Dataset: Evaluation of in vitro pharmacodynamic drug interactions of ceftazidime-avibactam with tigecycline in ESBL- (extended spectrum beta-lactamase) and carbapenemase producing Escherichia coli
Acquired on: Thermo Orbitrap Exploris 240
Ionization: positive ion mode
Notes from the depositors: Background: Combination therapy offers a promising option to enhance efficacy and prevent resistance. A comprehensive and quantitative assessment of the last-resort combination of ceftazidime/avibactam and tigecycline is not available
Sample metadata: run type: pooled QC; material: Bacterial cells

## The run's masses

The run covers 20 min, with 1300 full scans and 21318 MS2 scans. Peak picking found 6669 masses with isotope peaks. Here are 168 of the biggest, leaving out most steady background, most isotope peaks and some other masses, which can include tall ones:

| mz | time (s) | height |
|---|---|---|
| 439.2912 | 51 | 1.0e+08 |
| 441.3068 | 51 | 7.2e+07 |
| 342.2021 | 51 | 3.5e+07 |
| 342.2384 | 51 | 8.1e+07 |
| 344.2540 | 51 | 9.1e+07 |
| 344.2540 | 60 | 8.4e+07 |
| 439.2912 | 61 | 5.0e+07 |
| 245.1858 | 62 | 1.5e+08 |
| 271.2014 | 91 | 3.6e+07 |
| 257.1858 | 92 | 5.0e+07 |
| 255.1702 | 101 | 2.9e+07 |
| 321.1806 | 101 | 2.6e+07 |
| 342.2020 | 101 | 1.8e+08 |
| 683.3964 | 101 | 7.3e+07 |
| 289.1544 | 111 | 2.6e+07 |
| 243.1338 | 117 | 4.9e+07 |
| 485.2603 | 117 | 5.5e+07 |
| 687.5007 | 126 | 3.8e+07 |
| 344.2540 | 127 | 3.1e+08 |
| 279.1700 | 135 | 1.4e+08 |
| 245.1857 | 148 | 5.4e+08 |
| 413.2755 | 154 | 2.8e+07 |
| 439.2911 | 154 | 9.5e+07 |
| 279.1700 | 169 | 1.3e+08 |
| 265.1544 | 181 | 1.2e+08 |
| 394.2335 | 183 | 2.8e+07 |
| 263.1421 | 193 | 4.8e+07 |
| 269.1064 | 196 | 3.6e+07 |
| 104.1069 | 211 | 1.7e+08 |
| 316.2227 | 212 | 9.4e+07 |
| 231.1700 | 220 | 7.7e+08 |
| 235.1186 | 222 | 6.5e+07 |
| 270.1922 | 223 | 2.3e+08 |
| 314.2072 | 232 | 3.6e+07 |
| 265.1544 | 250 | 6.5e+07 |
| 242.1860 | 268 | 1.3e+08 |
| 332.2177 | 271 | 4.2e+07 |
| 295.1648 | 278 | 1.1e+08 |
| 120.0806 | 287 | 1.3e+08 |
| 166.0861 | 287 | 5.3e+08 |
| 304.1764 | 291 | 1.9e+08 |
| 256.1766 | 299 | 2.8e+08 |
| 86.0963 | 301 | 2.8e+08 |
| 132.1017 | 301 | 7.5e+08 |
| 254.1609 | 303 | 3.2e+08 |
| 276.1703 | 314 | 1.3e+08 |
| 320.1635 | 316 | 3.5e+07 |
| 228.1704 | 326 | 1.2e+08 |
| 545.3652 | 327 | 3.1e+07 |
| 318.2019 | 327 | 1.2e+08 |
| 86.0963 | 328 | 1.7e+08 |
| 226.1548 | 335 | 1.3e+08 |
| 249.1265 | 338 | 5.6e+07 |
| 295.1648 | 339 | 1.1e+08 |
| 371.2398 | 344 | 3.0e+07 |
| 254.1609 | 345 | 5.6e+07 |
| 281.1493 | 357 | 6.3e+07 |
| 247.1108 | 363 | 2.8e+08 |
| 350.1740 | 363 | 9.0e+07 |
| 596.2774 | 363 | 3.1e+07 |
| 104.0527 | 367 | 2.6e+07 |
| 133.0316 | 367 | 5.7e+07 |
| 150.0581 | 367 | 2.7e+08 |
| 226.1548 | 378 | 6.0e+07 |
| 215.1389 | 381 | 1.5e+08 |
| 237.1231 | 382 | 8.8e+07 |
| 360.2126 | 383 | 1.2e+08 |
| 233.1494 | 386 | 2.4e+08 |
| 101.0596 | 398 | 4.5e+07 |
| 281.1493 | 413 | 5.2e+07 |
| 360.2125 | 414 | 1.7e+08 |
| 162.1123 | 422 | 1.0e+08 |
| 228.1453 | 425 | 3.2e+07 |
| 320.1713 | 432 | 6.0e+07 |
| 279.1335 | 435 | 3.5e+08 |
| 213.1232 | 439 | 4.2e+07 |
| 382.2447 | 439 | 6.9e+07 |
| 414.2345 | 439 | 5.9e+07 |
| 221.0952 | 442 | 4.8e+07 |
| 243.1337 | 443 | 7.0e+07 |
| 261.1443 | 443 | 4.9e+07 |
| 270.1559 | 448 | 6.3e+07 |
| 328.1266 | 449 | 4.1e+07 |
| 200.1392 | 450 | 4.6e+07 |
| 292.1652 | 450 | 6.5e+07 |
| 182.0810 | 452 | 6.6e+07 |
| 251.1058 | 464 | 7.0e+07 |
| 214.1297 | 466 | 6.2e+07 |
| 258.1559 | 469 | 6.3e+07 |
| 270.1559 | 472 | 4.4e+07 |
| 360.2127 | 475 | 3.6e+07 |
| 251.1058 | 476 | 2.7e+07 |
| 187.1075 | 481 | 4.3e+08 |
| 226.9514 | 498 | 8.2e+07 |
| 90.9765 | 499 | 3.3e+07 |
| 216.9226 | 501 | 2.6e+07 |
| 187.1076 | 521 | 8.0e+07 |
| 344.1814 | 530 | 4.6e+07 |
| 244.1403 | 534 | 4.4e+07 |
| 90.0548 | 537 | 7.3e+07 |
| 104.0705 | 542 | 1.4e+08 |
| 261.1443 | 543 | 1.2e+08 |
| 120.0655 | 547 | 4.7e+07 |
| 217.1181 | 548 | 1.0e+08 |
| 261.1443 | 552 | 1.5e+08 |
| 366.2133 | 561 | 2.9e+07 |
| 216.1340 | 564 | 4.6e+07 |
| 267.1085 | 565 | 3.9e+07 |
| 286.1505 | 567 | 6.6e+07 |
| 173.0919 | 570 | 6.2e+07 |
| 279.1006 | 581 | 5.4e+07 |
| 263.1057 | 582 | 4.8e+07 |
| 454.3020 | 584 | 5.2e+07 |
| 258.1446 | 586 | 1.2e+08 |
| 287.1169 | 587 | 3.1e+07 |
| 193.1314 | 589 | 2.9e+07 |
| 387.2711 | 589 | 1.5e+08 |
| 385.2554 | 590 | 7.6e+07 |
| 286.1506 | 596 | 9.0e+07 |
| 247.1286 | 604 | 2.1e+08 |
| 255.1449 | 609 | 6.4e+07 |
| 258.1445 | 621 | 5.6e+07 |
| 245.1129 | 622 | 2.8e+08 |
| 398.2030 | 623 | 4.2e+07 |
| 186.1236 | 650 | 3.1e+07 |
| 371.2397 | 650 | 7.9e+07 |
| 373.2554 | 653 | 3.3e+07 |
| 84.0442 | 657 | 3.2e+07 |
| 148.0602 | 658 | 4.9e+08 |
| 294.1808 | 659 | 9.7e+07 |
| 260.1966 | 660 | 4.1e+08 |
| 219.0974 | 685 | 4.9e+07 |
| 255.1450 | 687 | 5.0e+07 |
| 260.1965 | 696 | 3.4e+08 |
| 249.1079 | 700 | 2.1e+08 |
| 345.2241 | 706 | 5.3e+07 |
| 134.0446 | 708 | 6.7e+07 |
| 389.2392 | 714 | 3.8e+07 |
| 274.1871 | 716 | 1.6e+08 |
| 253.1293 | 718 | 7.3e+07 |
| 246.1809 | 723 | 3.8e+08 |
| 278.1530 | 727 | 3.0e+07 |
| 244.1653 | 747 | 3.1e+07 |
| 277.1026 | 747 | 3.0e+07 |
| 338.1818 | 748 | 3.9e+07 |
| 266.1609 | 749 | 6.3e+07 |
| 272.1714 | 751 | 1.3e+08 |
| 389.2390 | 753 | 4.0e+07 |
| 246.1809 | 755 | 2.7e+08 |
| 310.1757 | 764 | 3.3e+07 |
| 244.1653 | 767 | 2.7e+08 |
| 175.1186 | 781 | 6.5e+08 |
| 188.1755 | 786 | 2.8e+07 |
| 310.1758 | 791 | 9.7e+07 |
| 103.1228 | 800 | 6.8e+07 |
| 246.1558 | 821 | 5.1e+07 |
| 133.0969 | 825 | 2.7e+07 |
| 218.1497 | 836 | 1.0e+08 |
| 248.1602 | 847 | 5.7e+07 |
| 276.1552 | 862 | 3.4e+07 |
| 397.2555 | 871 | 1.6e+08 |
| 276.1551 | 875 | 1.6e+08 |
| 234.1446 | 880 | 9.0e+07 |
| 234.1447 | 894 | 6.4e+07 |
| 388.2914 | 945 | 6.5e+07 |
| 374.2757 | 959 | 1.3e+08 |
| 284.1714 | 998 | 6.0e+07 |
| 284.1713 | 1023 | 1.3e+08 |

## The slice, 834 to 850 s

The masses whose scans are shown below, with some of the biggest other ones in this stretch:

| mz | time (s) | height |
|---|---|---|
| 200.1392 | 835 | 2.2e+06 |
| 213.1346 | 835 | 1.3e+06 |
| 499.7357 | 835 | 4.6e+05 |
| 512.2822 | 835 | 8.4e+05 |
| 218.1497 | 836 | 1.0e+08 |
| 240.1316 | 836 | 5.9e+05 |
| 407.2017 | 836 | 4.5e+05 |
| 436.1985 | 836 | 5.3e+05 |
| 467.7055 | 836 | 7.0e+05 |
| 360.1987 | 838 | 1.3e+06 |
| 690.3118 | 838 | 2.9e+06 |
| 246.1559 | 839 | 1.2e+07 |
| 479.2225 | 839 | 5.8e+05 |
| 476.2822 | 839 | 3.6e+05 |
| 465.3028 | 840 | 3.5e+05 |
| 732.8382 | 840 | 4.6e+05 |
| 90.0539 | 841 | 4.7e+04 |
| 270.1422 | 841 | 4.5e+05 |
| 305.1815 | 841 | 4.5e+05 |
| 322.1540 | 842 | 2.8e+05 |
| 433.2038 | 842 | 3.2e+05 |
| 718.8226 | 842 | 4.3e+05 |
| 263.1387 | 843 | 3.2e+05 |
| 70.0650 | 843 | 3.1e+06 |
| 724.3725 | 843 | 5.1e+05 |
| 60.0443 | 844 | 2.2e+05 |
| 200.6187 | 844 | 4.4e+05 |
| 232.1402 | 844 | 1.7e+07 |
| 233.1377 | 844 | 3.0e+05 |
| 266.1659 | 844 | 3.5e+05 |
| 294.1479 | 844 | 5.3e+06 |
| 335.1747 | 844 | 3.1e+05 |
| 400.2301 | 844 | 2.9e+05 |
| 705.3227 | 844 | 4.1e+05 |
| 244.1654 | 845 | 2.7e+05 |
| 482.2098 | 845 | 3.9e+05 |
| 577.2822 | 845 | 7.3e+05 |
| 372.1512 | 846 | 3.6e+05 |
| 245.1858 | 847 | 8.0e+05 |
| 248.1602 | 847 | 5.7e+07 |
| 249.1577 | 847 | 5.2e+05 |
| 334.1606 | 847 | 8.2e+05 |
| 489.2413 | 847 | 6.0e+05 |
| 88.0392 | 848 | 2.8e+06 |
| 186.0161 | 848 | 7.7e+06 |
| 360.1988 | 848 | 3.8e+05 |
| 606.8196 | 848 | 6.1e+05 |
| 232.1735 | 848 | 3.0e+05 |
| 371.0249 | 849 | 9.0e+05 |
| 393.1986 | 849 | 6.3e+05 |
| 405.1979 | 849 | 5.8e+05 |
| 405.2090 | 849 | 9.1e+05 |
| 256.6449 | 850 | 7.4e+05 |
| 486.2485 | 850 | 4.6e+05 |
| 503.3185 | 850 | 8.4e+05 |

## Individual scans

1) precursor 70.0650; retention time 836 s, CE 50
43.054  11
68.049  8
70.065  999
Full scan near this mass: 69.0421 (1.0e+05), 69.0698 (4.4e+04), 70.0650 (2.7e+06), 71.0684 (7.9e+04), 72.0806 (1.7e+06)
The ion is C4H8N+. May be an in-source fragment. (p = 0.99).
Fragment ions: 43.054: C3H7+ (HCN lost); 70.065: C4H8N+ (precursor)

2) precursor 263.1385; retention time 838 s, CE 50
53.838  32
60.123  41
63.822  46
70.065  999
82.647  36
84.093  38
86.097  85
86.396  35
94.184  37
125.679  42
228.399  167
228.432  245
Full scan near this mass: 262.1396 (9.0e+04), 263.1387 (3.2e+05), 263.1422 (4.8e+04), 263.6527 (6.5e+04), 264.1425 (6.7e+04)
Best ion formula, uncertain: C14H19N2O3+. (p = 0.51).
Fragment ions: 70.065: C4H8N+ (C10H11NO3 lost); 86.097: C5H12N+ (C9H7NO3 lost)
Ranked candidates for C14H18N2O3 [M+H]+: Prolylyphenylalanine, O=C(O)C(Cc1ccccc1)NC(=O)C1CCCN1: 16%; none of these: 84%

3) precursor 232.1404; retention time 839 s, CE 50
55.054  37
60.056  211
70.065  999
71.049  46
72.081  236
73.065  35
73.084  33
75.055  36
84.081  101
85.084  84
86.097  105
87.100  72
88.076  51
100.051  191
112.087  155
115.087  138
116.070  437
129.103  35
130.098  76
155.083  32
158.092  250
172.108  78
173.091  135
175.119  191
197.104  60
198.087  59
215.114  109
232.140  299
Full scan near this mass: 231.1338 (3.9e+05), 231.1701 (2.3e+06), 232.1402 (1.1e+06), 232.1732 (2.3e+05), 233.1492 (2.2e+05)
Tentatively Gly-Arg, N=C(N)NCCCC(NC(=O)CN)C(=O)O or a related isomer (C8H17N5O3, [M+H]+). (p = 0.65).
Fragment ions: 70.065: C4H8N+ (C4H10N4O3 lost); 71.049: C4H7O+ (C4H11N5O2 lost); 72.081: C4H10N+ (C4H8N4O3 lost); 84.081: C5H10N+ (C3H8N4O3 lost); 86.097: C5H12N+ (C3H6N4O3 lost); 88.076: C4H10NO+ (C4H8N4O2 lost); 100.051: C3H6N3O+ (C5H12N2O2 lost); 112.087: C5H10N3+ (C3H8N2O3 lost); 115.087: C5H11N2O+ (C3H7N3O2 lost); 116.070: C5H10NO2+ (C3H8N4O lost); 130.098: C5H12N3O+ (C3H6N2O2 lost); 158.092: C6H12N3O2+ (C2H6N2O lost); 172.108: C7H14N3O2+ (CH4N2O lost); 173.091: C7H13N2O3+ (CH5N3 lost); 175.119: C6H15N4O2+ (C2H3NO lost); 197.104: C8H13N4O2+ (H2O + NH3 lost); 215.114: C8H15N4O3+ (NH3 lost); 232.140: C8H18N5O3+ (precursor)

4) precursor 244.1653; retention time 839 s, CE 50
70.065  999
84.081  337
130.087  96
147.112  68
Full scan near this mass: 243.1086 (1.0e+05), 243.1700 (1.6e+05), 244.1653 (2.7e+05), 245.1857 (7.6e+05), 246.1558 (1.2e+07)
Tentatively Lysylproline, NCCCCC(N)C(=O)N1CCCC1C(=O)O or a related isomer (C11H21N3O3, [M+H]+). (p = 0.50). Class: Carboxylic acids and derivatives.
Fragment ions: 70.065: C4H8N+ (C7H14N2O3 lost); 84.081: C5H10N+ (C6H12N2O3 lost); 130.087: C6H12NO2+ (C5H10N2O lost); 147.112: C6H15N2O2+ (C5H7NO lost)
Ranked candidates for C11H21N3O3 [M+H]+: Lysylproline, NCCCCC(N)C(=O)N1CCCC1C(=O)O: 17%; prolyllysine, NCCCCC(NC(=O)C1CCCN1)C(=O)O: 14%; none of these: 69%

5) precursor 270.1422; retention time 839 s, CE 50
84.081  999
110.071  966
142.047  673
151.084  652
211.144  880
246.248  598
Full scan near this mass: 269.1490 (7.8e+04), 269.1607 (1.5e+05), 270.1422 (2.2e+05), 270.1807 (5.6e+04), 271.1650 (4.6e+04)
Best ion formula, uncertain: C10H21N3NaO4+. This scan alone may not settle the call. (p = 0.83).
Fragment ions: 84.081: C5H10N+ (C5H11N2NaO4 lost); 110.071: C5H8N3+; 142.047: C4H9NNaO3+ (C6H12N2O lost); 151.084: C6H12N2NaO+ (C4H9NO3 lost)
Ranked candidates for C10H21N3O4 [M+Na]+: Lysyl threonine, CC(O)C(NC(=O)C(N)CCCCN)C(=O)O: 10%; none of these: 90%

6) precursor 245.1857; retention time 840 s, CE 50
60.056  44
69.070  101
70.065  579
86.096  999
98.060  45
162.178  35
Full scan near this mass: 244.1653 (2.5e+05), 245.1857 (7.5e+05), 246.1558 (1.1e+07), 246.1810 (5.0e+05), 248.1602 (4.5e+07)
Tentatively H-Leu-Ile-OH, CCC(C)C(NC(=O)C(N)CC(C)C)C(=O)O or a related isomer (C12H24N2O3, [M+H]+). (p = 0.57).
Fragment ions: 69.070: C5H9+ (C7H16N2O3 lost); 70.065: C4H8N+ (C8H17NO3 lost); 86.096: C5H12N+ (C7H13NO3 lost); 98.060: C5H8NO+ (C7H17NO2 lost)

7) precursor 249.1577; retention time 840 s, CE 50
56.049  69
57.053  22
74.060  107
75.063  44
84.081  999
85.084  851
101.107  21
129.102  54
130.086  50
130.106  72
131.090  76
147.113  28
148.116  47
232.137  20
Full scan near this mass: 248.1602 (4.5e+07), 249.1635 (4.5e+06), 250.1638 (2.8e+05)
By mass alone: 129.102 C6H13N2O+, 84.081 C5H10N+, 74.060 C3H8NO+, 56.049 C3H6N+. No confident formula. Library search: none. The spectrum may be mixed.

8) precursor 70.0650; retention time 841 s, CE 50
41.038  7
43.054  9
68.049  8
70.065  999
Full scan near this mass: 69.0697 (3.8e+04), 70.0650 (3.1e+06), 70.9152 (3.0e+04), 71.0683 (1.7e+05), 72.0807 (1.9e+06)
The ion is C4H8N+. May be an in-source fragment. (p = 0.99).
Fragment ions: 41.038: C3H5+ (CH3N lost); 43.054: C3H7+ (HCN lost); 70.065: C4H8N+ (precursor)

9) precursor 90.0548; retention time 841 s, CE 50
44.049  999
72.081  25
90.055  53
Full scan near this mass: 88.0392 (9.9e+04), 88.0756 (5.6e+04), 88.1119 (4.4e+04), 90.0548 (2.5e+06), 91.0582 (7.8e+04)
[M+H]+ of C3H7NO2; best candidate, uncertain: Alanine, CC(N)C(=O)O. (p = 0.51).
Fragment ions: 44.049: C2H6N+ (CH2O2 lost); 90.055: C3H8NO2+ (precursor)
Ranked candidates for C3H7NO2 [M+H]+: Alanine, CC(N)C(=O)O: 51%; Sarcosine, CNCC(=O)O: 13%; none of these: 36%

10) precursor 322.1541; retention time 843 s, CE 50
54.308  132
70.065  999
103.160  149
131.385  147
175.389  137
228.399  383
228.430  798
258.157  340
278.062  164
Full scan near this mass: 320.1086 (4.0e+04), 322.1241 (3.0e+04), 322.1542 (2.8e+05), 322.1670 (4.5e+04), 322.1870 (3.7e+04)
The ion is C11H24N5O4S+. This scan alone may not settle the call. Some main peaks are unassigned, so the spectrum may be mixed.

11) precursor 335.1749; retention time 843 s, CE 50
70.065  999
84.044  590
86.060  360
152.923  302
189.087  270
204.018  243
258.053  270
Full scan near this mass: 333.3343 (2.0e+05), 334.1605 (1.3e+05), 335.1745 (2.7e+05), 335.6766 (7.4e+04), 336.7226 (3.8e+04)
Best ion formula, uncertain: C21H23N2O2+. (p = 0.57).
Fragment ions: 70.065: C4H8N+; 84.044: C4H6NO+; 86.060: C4H8NO+

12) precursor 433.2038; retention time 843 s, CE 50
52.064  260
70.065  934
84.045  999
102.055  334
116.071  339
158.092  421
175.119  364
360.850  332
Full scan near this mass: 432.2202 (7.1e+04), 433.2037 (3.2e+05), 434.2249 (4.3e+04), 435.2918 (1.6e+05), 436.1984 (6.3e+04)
Tentatively glutamylglutamylarginine, NC(N)=NCCCC(NC(=O)C(CCC(=O)O)NC(=O)C(N)CCC(=O)O)C(=O)O or a related isomer (C16H28N6O8, [M+H]+). This scan alone may not settle the call. (p = 0.50).
Fragment ions: 70.065: C4H8N+; 84.045: C4H6NO+; 102.055: C4H8NO2+; 116.071: C5H10NO2+; 158.092: C6H12N3O2+; 175.119: C6H15N4O2+
Ranked candidates for C16H28N6O8 [M+H]+: glutamylglutamylarginine, NC(N)=NCCCC(NC(=O)C(CCC(=O)O)NC(=O)C(N)CCC(=O)O)C(=O)O: 12%; none of these: 88%

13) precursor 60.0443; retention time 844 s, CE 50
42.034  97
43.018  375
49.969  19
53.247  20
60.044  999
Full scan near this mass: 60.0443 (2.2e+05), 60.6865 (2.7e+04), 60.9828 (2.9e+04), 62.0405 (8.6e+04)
The ion is C2H6NO+. May be an in-source fragment. (p = 1.00).
Fragment ions: 42.034: C2H4N+ (H2O lost); 43.018: C2H3O+ (NH3 lost); 60.044: C2H6NO+ (precursor)

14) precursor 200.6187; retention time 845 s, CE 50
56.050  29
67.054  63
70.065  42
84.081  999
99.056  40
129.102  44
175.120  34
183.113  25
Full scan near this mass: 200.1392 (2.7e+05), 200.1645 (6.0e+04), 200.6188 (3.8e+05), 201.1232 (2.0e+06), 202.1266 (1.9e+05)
No confident formula. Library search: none.

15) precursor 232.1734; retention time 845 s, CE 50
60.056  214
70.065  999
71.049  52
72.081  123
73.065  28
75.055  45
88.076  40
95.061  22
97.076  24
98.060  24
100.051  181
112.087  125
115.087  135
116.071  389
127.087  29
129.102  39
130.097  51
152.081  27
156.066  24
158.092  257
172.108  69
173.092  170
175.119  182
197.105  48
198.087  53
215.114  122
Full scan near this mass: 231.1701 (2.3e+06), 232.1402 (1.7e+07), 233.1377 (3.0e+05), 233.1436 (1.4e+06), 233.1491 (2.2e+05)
Likely formula C11H22N2O3 ([M+H]+, ion C11H23N2O3+). (p = 0.82) Class: Carboxylic acids and derivatives. What was isolated is the M+1 isotope of that ion. The spectrum may be mixed.

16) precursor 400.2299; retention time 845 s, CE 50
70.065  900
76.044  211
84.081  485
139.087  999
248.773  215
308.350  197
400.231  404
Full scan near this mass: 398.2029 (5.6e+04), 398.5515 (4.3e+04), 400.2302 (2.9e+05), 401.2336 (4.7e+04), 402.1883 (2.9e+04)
By mass alone: 84.081 C5H10N+, 70.065 C4H8N+. No confident formula. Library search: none.

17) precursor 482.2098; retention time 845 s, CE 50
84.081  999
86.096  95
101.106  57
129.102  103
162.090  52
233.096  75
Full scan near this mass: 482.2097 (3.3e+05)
By mass alone: 129.102 C6H13N2O+, 86.096 C5H12N+, 84.081 C5H10N+. No confident formula. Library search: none.

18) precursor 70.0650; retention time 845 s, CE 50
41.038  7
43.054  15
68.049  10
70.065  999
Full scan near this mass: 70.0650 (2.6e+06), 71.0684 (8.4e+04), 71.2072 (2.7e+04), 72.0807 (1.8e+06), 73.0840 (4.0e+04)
The ion is C4H8N+. May be an in-source fragment. (p = 0.99).
Fragment ions: 41.038: C3H5+ (CH3N lost); 43.054: C3H7+ (HCN lost); 70.065: C4H8N+ (precursor)

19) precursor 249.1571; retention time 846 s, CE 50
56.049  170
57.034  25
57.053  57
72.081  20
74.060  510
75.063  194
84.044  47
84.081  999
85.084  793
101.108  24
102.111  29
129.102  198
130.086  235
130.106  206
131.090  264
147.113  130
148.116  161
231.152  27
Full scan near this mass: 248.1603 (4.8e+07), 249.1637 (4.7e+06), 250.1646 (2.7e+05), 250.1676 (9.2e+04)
By mass alone: 147.113 C6H15N2O2+, 130.086 C6H12NO2+, 129.102 C6H13N2O+, 84.081 C5H10N+, 74.060 C3H8NO+, 56.049 C3H6N+. No confident formula. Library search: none. The spectrum may be mixed.

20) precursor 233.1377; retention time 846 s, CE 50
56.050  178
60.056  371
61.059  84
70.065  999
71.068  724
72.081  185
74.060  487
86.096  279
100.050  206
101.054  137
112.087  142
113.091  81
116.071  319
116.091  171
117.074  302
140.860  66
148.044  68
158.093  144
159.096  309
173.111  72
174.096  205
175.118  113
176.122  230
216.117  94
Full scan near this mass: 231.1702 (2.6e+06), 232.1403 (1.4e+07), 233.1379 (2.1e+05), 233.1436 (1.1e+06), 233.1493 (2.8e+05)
By mass alone: 112.087 C5H10N3+, 100.050 C3H6N3O+, 86.096 C5H12N+, 74.060 C3H8NO+, 72.081 C4H10N+, 70.065 C4H8N+, 56.050 C3H6N+. No confident formula. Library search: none. The spectrum may be mixed.

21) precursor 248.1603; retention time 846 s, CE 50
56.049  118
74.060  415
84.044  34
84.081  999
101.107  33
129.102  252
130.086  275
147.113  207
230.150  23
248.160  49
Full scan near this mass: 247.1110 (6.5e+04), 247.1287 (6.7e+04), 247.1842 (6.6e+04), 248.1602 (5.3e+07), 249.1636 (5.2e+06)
[M+H]+ of C10H21N3O4; probably Thr-Lys, CC(O)C(N)C(=O)NC(CCCCN)C(=O)O or a near isomer. (p = 0.73).
Fragment ions: 56.049: C3H6N+ (C7H16N2O4 lost); 74.060: C3H8NO+ (C7H14N2O3 lost); 84.081: C5H10N+ (C5H12N2O4 lost); 129.102: C6H13N2O+ (C4H9NO3 lost); 130.086: C6H12NO2+ (C4H10N2O2 lost); 147.113: C6H15N2O2+ (C4H7NO2 lost); 248.160: C10H22N3O4+ (precursor)

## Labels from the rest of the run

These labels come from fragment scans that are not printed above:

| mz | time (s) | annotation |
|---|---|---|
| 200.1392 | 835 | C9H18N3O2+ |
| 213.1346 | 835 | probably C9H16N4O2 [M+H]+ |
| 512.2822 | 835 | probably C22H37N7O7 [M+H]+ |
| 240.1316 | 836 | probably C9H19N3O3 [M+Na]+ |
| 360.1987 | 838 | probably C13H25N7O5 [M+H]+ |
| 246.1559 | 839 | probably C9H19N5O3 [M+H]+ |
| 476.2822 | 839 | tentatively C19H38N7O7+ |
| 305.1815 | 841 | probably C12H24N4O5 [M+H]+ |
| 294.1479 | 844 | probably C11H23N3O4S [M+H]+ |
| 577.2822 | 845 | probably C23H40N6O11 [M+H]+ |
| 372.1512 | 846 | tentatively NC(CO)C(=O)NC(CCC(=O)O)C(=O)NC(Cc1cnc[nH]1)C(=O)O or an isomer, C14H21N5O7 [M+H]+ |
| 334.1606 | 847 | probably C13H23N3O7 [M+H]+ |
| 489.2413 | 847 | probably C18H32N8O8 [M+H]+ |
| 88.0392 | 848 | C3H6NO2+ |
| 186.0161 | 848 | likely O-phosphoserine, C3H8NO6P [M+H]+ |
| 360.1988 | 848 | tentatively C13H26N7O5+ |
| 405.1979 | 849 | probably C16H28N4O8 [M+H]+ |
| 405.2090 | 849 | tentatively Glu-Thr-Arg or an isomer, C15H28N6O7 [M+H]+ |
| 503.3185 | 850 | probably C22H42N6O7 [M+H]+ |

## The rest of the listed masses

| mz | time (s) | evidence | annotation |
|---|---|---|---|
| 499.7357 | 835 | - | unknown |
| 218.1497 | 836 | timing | probably [M+H]+ of the molecule that gives 240.1316 (C9H19N3O3) |
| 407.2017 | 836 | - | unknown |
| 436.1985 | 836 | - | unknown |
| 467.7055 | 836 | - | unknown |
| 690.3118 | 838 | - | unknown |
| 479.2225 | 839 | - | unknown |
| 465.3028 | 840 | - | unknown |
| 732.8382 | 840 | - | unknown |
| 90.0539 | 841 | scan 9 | tentatively Alanine, C3H7NO2 [M+H]+ |
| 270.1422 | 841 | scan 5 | tentatively C10H21N3NaO4+ |
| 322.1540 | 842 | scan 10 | probably C11H24N5O4S+ (the spectrum may be mixed) |
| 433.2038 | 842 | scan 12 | tentatively glutamylglutamylarginine or an isomer, C16H28N6O8 [M+H]+ |
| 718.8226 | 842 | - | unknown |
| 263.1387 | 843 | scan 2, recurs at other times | tentatively C14H19N2O3+ (perhaps background, or a peak's tail) |
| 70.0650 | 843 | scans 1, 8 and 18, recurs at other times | C4H8N+ (perhaps background, or a peak's tail) |
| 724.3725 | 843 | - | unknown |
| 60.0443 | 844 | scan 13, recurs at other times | C2H6NO+ (perhaps background, or a peak's tail) |
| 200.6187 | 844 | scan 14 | unknown |
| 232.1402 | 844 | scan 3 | tentatively Gly-Arg or an isomer, C8H17N5O3 [M+H]+ |
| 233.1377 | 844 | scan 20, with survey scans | probably an isotope peak of 232.1402 |
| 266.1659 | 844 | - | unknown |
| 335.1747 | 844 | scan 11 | tentatively C21H23N2O2+ |
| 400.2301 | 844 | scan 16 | unknown |
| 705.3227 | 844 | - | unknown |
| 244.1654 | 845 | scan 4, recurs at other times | tentatively Lysylproline or an isomer, C11H21N3O3 [M+H]+ (perhaps background, or a peak's tail) |
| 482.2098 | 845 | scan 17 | unknown |
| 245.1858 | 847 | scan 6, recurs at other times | tentatively H-Leu-Ile-OH or an isomer, C12H24N2O3 [M+H]+ (perhaps background, or a peak's tail) |
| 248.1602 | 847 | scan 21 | likely Thr-Lys or an isomer, C10H21N3O4 [M+H]+ |
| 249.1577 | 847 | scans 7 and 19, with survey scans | probably an isotope peak of 248.1602 |
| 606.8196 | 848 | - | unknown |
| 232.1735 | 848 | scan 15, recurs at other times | perhaps an isotope peak of C11H23N2O3+ (perhaps background, or a peak's tail) |
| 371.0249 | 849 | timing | probably [2M+H]+ of the molecule that gives 186.0161 (likely O-phosphoserine) |
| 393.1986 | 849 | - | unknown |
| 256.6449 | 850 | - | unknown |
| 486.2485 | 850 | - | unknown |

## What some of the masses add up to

- At 836 s, 2 masses probably come from one molecule, C9H19N3O3: 240.1316 [M+Na]+ and 218.1497 [M+H]+.
- At 848 s, 2 masses probably come from one molecule, likely O-phosphoserine (C3H8NO6P): 186.0161 [M+H]+ and 371.0249 [2M+H]+.